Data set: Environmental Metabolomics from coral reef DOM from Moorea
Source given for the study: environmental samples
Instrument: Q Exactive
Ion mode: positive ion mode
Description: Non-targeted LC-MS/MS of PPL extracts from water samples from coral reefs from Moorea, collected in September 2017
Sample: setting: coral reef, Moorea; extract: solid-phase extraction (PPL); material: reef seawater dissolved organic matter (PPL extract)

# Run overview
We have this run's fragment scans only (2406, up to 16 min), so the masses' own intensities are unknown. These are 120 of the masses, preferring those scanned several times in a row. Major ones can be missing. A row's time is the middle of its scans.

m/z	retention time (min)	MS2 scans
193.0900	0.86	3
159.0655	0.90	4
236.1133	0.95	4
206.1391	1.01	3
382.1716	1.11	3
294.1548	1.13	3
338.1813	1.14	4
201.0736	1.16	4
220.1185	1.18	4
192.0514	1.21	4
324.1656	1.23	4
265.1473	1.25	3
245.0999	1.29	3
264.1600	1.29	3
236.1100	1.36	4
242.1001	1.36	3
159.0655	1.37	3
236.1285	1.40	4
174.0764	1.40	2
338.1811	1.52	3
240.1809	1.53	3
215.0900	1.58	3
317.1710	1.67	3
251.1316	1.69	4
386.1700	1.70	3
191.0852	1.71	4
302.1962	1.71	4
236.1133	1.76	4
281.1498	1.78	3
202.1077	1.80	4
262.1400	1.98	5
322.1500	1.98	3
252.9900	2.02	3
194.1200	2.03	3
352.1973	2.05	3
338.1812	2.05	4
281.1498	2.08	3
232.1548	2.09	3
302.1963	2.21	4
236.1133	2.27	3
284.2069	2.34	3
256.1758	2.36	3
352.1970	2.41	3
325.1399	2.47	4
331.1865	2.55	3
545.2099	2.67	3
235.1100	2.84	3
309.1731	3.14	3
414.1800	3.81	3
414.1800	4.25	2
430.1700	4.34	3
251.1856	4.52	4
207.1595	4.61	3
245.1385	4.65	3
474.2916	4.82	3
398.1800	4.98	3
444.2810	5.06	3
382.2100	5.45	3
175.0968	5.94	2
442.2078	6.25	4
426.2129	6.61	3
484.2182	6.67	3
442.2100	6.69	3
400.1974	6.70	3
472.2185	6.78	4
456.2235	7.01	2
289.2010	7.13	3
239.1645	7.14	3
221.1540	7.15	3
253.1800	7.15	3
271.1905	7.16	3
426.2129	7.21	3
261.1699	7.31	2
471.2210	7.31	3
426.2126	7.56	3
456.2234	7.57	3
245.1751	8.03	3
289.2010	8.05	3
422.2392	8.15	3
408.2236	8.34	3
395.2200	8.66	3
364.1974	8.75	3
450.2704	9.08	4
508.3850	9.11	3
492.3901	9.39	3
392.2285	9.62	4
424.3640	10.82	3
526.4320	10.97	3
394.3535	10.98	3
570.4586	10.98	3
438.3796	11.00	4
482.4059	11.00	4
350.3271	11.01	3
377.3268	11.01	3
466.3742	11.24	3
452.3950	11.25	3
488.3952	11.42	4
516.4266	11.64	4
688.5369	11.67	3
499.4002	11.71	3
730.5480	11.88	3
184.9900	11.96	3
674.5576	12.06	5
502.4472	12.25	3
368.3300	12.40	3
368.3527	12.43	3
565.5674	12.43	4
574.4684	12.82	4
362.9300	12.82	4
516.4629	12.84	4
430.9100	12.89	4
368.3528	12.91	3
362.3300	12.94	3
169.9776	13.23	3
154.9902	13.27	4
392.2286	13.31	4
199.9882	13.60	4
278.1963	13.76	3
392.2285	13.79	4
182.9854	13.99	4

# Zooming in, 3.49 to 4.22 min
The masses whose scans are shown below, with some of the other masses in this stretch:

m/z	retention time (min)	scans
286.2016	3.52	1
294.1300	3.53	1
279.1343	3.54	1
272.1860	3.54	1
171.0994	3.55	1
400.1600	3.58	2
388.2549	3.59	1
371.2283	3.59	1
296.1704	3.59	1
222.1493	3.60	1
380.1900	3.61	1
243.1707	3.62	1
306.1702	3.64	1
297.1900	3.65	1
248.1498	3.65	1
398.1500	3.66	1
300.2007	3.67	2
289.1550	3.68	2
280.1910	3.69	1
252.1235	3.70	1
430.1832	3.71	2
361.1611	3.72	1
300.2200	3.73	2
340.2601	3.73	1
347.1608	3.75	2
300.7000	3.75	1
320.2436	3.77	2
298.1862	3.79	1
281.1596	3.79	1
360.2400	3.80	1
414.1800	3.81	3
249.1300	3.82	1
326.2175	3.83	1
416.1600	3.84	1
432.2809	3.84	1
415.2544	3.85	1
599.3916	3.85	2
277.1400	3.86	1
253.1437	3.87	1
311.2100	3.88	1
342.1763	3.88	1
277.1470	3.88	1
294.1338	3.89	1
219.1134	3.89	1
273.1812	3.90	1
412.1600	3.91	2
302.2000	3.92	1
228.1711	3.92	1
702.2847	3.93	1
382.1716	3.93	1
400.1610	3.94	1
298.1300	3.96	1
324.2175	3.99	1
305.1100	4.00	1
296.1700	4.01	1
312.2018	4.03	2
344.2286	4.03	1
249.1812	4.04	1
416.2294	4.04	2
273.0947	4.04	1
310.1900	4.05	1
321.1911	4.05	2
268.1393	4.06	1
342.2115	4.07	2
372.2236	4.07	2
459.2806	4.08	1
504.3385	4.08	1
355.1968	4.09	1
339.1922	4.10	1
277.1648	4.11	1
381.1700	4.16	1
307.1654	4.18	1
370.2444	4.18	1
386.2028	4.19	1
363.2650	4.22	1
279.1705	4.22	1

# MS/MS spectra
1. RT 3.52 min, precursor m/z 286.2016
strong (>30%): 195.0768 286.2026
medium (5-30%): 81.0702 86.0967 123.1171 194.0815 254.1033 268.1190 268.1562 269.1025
Best ion formula, uncertain: C15H28NO4+.

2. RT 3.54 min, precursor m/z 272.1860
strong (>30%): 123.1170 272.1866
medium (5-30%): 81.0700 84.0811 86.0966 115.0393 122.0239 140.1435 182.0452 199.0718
Best ion formula, uncertain: C14H26NO4+.
Annotated peaks:
81.0700: C6H9+ (loss of C8H17NO4)
84.0811: C5H10N+ (loss of C9H16O4)
86.0966: C5H12N+ (loss of C9H14O4)
115.0393: C5H7O3+ (loss of C9H19NO)
122.0239: C6H4NO2+
123.1170: C9H15+ (loss of C5H11NO4)
140.1435: C9H18N+ (loss of C5H8O4)
272.1866: C14H26NO4+ precursor

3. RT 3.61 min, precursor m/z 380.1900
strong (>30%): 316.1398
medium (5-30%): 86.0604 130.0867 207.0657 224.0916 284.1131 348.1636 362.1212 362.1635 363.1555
Likely formula C16H29NO9 ([M+H]+, ion C16H30NO9+).
Annotated peaks:
86.0604: C4H8NO+
130.0867: C6H12NO2+
207.0657: C11H11O4+
284.1131: C13H18NO6+
316.1398: C14H22NO7+

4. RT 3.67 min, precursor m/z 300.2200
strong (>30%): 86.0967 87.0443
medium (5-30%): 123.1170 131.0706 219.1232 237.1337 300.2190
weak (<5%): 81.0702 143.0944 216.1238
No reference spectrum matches. No formula scored well. Small ions: 123.1170 C9H15+, 87.0443 C4H7O2+, 86.0967 C5H12N+. Commonly read as 86.0967 (leucine or isoleucine immonium), though other structures fit.

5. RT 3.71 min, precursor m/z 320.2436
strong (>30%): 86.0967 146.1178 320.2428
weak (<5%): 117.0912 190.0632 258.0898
Likely formula C16H33NO5 ([M+H]+, ion C16H34NO5+). This scan alone may not settle the call.
Annotated peaks:
86.0967: C5H12N+
146.1178: C7H16NO2+ (loss of C9H18O3)
320.2428: C16H34NO5+ precursor

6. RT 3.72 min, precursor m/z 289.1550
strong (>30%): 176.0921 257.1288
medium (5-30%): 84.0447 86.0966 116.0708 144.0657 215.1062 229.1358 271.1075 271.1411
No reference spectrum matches. No formula scored well. Neutral losses: CH4O to 257.1288. Small ions: 144.0657 C6H10NO3+, 116.0708 C5H10NO2+, 86.0966 C5H12N+, 84.0447 C4H6NO+. Commonly read as 86.0966 (leucine or isoleucine immonium), though other structures fit.

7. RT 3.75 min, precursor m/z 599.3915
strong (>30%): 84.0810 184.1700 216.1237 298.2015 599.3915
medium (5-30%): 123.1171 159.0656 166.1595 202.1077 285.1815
Best ion formula, uncertain: C31H55N2O9+.
Annotated peaks:
84.0810: C5H10N+
123.1171: C9H15+
159.0656: C7H11O4+
166.1595: C11H20N+
184.1700: C11H22NO+
202.1077: C9H16NO4+
216.1237: C10H18NO4+
285.1815: C14H25N2O4+
298.2015: C16H28NO4+
599.3915: C31H55N2O9+ precursor

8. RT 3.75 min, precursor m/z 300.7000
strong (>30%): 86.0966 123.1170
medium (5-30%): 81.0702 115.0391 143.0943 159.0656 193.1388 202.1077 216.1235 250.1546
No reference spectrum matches. No formula scored well. Small ions: 86.0966 C5H12N+, 81.0702 C6H9+. Commonly read as 86.0966 (leucine or isoleucine immonium), though other structures fit.

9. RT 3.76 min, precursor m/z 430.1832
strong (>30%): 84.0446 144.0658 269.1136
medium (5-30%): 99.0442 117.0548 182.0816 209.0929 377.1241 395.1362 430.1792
Best ion formula, uncertain: C18H28N3O9+.
Annotated peaks:
84.0446: C4H6NO+
99.0442: C5H7O2+
117.0548: C5H9O3+
144.0658: C6H10NO3+
182.0816: C9H12NO3+
209.0929: C10H13N2O3+
269.1136: C12H17N2O5+ (loss of C6H11NO4)
430.1792: C18H28N3O9+ precursor

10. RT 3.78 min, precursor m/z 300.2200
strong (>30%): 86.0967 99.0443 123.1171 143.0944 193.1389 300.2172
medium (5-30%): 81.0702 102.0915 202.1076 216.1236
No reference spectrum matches. No formula scored well. Small ions: 123.1171 C9H15+, 99.0443 C5H7O2+, 86.0967 C5H12N+, 81.0702 C6H9+. Commonly read as 86.0967 (leucine or isoleucine immonium), though other structures fit.

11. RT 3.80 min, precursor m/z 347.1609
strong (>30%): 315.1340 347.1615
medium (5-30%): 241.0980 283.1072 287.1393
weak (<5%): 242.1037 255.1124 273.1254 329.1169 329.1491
Tentatively COc1cc(-c2nc3c(n2O)C(=O)CC(C)(C)C3)cc(OC)c1OC or a related isomer (C18H22N2O5, [M+H]+).
Annotated peaks:
241.0980: C14H13N2O2+ (loss of C4H10O3)
255.1124: C15H15N2O2+ (loss of C3H8O3)
283.1072: C16H15N2O3+
287.1393: C16H19N2O3+ (loss of C2H4O2)
315.1340: C17H19N2O4+ (loss of CH4O)
347.1615: C18H23N2O5+ precursor

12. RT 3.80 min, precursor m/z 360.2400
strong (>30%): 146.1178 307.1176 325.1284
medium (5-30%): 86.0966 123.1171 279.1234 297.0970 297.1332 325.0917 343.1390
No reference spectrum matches. No formula scored well. Small ions: 146.1178 C7H16NO2+, 123.1171 C9H15+, 86.0966 C5H12N+. Commonly read as 86.0966 (leucine or isoleucine immonium), though other structures fit.

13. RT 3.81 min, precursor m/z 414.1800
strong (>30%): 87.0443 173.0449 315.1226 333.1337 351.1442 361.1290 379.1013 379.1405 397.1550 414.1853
Likely metal adduct ion. This scan alone may not settle the call.

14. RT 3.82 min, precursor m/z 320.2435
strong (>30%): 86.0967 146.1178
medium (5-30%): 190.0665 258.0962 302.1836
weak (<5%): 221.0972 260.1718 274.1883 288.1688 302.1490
Likely formula C16H33NO5 ([M+H]+, ion C16H34NO5+). This scan alone may not settle the call.
Annotated peaks:
86.0967: C5H12N+
146.1178: C7H16NO2+ (loss of C9H18O3)

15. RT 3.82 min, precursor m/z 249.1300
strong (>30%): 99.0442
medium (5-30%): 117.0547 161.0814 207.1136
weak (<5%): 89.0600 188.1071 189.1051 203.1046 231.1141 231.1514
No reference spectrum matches. No formula scored well.

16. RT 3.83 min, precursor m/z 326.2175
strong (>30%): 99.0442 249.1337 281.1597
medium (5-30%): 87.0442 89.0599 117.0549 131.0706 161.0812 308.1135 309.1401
Likely formula C14H28O7 ([M+NH4]+, ion C14H32NO7+).
Annotated peaks:
87.0442: C4H7O2+
89.0599: C4H9O2+
99.0442: C5H7O2+
117.0549: C5H9O3+
131.0706: C6H11O3+
161.0812: C7H13O4+
249.1337: C11H21O6+
281.1597: C12H25O7+ (loss of C2H7N)

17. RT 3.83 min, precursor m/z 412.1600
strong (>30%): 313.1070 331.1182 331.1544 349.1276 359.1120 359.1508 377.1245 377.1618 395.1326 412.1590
Ion formula C19H26NO9+; adduct and structure open.
Annotated peaks:
313.1070: C18H17O5+
331.1182: C18H19O6+
349.1276: C18H21O7+ (loss of CH5NO2)
359.1120: C19H19O7+ (loss of 2 H2O + NH3)
377.1245: C19H21O8+ (loss of H2O + NH3)
412.1590: C19H26NO9+ precursor

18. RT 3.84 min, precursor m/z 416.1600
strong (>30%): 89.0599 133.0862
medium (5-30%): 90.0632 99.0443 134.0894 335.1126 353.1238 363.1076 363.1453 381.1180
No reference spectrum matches. No formula scored well. Small ions: 133.0862 C6H13O3+, 99.0443 C5H7O2+, 89.0599 C4H9O2+. Commonly read as 133.0862 (polyethylene glycol unit), 89.0599 (polyethylene glycol unit), though other structures fit.

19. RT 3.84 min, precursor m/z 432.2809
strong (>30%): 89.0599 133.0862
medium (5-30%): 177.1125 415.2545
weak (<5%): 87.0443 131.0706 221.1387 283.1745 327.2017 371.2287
Likely Nonaethylene glycol, OCCOCCOCCOCCOCCOCCOCCOCCOCCO (C18H38O10, [M+NH4]+).
Possible structures for C18H38O10 [M+NH4]+ (probability):
Nonaethylene glycol, OCCOCCOCCOCCOCCOCCOCCOCCOCCO 88%
not listed 12%
Annotated peaks:
87.0443: C4H7O2+
89.0599: C4H9O2+
133.0862: C6H13O3+
177.1125: C8H17O4+
415.2545: C18H39O10+ (loss of NH3)

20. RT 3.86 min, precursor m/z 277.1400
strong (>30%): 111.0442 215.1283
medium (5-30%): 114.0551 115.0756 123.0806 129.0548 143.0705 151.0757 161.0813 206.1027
Best ion formula, uncertain: C11H21N2O6+.
Annotated peaks:
111.0442: C6H7O2+ (loss of C5H14N2O4)
114.0551: C5H8NO2+ (loss of C6H13NO4)
115.0756: C6H11O2+ (loss of C5H10N2O4)
123.0806: C8H11O+ (loss of C3H10N2O5)
129.0548: C6H9O3+ (loss of C5H12N2O3)
143.0705: C7H11O3+ (loss of C4H10N2O3)
151.0757: C9H11O2+
161.0813: C7H13O4+ (loss of C4H8N2O2)
206.1027: C8H16NO5+ (loss of C3H5NO)

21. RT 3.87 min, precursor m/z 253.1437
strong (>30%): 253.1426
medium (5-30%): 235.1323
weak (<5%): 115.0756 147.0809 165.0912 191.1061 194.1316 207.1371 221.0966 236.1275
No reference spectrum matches. No formula scored well. Neutral losses: H2O to 235.1323, CH2O2 to 207.1371. Small ions: 115.0756 C6H11O2+.

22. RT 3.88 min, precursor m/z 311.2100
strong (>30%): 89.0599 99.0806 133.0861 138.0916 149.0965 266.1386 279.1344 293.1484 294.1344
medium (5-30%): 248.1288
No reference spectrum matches. No formula scored well. Small ions: 149.0965 C10H13O+, 138.0916 C8H12NO+, 133.0861 C6H13O3+, 99.0806 C6H11O+, 89.0599 C4H9O2+. Commonly read as 133.0861 (polyethylene glycol unit), 89.0599 (polyethylene glycol unit), though other structures fit.

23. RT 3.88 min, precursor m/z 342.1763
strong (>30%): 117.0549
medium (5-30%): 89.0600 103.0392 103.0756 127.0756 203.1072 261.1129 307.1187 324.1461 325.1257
Tentatively COC(=O)COCCOCCOCCOCCOCC(=O)O or a related isomer (C13H24O9, [M+NH4]+). Likely class: Carboxylic acids and derivatives.
Possible structures for C13H24O9 [M+NH4]+ (probability):
COC(=O)COCCOCCOCCOCCOCC(=O)O 24%
not listed 76%
Annotated peaks:
89.0600: C4H9O2+
103.0392: C4H7O3+
103.0756: C5H11O2+
117.0549: C5H9O3+
127.0756: C7H11O2+

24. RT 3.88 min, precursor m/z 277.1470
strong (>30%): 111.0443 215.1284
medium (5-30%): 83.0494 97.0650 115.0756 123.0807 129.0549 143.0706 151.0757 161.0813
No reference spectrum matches. Candidate ion formulas, none certain: C13H25O4S+, score 0.75. The first would be C13H24O4S as [M+H]+. Under C13H25O4S+: peaks explained: 215.1284 C11H19O4+, 161.0813 C7H13O4+, 151.0757 C9H11O2+, 143.0706 C7H11O3+, 129.0549 C6H9O3+, 123.0807 C8H11O+, 115.0756 C6H11O2+, 111.0443 C6H7O2+, 97.0650 C6H9O+, 83.0494 C5H7O+.

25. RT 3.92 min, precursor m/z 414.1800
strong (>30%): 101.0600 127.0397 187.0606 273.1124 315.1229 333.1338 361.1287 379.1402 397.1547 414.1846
Likely metal adduct ion.

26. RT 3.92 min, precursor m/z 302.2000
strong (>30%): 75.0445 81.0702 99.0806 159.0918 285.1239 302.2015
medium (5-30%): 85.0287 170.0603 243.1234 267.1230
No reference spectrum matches. No formula scored well. Small ions: 99.0806 C6H11O+, 85.0287 C4H5O2+, 81.0702 C6H9+, 75.0445 C3H7O2+.

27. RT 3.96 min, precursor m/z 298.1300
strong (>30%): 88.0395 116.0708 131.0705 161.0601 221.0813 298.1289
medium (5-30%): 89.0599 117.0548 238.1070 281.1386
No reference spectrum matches. Candidate ion formulas, none certain: C14H20NO6+, score 0.82. The first would be C14H19NO6 as [M+H]+. Under C14H20NO6+: peaks explained: 238.1070 C12H16NO4+, 221.0813 C12H13O4+, 161.0601 C10H9O2+, 131.0705 C6H11O3+, 117.0548 C5H9O3+, 116.0708 C5H10NO2+, 89.0599 C4H9O2+, 88.0395 C3H6NO2+.

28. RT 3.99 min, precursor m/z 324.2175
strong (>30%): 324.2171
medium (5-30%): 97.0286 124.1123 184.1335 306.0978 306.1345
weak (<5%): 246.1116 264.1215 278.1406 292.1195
Likely formula C18H29NO4 ([M+H]+, ion C18H30NO4+).
Annotated peaks:
97.0286: C5H5O2+
124.1123: C8H14N+
184.1335: C10H18NO2+ (loss of C8H12O2)
324.2171: C18H30NO4+ precursor

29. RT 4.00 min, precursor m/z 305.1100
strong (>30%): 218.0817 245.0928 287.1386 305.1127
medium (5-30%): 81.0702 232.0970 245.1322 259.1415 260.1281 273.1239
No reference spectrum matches. No formula scored well. Small ions: 81.0702 C6H9+.

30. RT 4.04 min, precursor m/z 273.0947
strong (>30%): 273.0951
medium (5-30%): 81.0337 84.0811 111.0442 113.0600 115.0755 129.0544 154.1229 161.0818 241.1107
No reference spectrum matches. No formula scored well. Small ions: 129.0544 C6H9O3+, 115.0755 C6H11O2+, 113.0600 C6H9O2+, 111.0442 C6H7O2+, 84.0811 C5H10N+, 81.0337 C5H5O+. Commonly read as 84.0811 (lysine or pipecolate immonium), though other structures fit.

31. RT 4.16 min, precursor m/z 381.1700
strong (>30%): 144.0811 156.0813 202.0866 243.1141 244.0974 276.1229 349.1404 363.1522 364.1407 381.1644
Probably not a sample metabolite as such: calcium adduct ion, CaC17H29N2O5+.

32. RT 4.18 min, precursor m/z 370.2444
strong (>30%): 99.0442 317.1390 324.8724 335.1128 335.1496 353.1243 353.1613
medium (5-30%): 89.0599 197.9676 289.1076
Ion formula C16H36NO8+; adduct and structure open. This scan alone may not settle the call. Much of the strong signal is not assigned to this ion.

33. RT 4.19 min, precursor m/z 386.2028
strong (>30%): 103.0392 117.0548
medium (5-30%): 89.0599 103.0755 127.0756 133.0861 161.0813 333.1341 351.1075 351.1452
Best ion formula, uncertain: C15H32NO10+.
Annotated peaks:
89.0599: C4H9O2+
103.0392: C4H7O3+
103.0755: C5H11O2+
117.0548: C5H9O3+
127.0756: C7H11O2+
133.0861: C6H13O3+
161.0813: C7H13O4+

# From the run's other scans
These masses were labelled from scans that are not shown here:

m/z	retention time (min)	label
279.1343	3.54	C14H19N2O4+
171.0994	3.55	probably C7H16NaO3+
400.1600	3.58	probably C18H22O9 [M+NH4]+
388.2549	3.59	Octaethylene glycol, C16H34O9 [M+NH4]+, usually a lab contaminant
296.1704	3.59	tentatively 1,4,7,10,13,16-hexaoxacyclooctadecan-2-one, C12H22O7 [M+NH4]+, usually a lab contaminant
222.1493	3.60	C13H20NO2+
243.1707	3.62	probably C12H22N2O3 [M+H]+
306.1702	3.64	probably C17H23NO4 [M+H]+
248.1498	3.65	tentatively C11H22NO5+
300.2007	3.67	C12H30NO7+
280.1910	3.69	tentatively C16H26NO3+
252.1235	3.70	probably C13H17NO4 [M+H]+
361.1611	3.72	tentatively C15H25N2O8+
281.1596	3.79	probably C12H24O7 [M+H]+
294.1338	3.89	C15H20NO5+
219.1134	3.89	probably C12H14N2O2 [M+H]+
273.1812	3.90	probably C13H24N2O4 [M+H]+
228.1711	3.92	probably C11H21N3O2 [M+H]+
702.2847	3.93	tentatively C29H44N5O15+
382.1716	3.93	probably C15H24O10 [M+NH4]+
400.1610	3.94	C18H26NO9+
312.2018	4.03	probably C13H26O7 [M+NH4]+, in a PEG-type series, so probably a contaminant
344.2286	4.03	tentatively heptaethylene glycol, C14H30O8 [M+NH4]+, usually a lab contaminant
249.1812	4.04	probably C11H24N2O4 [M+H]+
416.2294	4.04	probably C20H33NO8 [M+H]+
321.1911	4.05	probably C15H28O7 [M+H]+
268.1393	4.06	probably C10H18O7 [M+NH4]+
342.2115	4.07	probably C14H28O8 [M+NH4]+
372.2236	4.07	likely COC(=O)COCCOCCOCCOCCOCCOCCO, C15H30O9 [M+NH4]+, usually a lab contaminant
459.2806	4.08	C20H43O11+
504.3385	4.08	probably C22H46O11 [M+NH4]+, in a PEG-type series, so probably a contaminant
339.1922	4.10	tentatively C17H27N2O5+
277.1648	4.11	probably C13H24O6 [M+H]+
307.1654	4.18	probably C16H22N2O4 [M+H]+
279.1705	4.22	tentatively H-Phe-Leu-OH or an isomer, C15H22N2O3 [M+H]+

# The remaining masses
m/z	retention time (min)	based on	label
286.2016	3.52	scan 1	tentatively C15H28NO4+
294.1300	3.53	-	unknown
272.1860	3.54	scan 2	tentatively C14H26NO4+
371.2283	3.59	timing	probably [M+H]+ of the molecule that gives 388.2549 (Octaethylene glycol), usually a lab contaminant
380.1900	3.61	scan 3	probably C16H29NO9 [M+H]+
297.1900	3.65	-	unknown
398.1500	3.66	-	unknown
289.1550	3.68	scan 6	unknown
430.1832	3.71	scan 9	tentatively C18H28N3O9+
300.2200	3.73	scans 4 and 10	unknown
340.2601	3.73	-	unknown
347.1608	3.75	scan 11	tentatively COc1cc(-c2nc3c(n2O)C(=O)CC(C)(C)C3)cc(OC)c1OC or an isomer, C18H22N2O5 [M+H]+
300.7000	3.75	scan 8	unknown
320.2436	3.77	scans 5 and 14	probably C16H33NO5 [M+H]+
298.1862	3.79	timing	probably [M+NH4]+ of the molecule that gives 281.1596 (C12H24O7)
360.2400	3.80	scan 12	unknown
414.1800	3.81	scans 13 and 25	probably a metal adduct ion
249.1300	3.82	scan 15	unknown
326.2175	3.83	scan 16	probably C14H28O7 [M+NH4]+
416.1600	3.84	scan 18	unknown
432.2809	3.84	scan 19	likely Nonaethylene glycol, C18H38O10 [M+NH4]+, usually a lab contaminant
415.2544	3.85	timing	probably [M+H]+ of the molecule that gives 432.2809 (likely Nonaethylene glycol), usually a lab contaminant
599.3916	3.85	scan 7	tentatively C31H55N2O9+
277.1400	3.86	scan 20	tentatively C11H21N2O6+
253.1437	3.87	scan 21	unknown
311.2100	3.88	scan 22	unknown
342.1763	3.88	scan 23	tentatively COC(=O)COCCOCCOCCOCCOCC(=O)O or an isomer, C13H24O9 [M+NH4]+, usually a lab contaminant
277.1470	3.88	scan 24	unknown
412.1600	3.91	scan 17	C19H26NO9+
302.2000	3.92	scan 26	unknown
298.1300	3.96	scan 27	unknown
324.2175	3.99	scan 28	probably C18H29NO4 [M+H]+
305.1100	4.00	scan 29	unknown
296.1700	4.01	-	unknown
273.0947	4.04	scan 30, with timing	probably [M+Na]+ of the molecule that gives 268.1393 (C10H18O7)
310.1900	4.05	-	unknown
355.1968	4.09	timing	probably [M+H]+ of the molecule that gives 372.2236 (likely COC(=O)COCCOCCOCCOCCOCCOCCO), usually a lab contaminant
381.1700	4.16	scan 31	probably a calcium adduct ion
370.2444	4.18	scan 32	probably C16H36NO8+ (the spectrum may be mixed)
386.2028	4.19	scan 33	tentatively C15H32NO10+
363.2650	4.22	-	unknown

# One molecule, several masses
- At 3.59 min, 2 masses probably come from one molecule, Octaethylene glycol (C16H34O9), usually a lab contaminant: 388.2549 [M+NH4]+ and 371.2283 [M+H]+.
- At 3.79 min, 2 masses probably come from one molecule, C12H24O7: 281.1596 [M+H]+ and 298.1862 [M+NH4]+.
- At 3.84 min, 2 masses probably come from one molecule, likely Nonaethylene glycol (C18H38O10), usually a lab contaminant: 432.2809 [M+NH4]+ and 415.2544 [M+H]+.
- At 4.06 min, 2 masses probably come from one molecule, C10H18O7: 268.1393 [M+NH4]+ and 273.0947 [M+Na]+.
- At 4.07 min, 2 masses probably come from one molecule, likely COC(=O)COCCOCCOCCOCCOCCOCCO (C15H30O9), usually a lab contaminant: 372.2236 [M+NH4]+ and 355.1968 [M+H]+.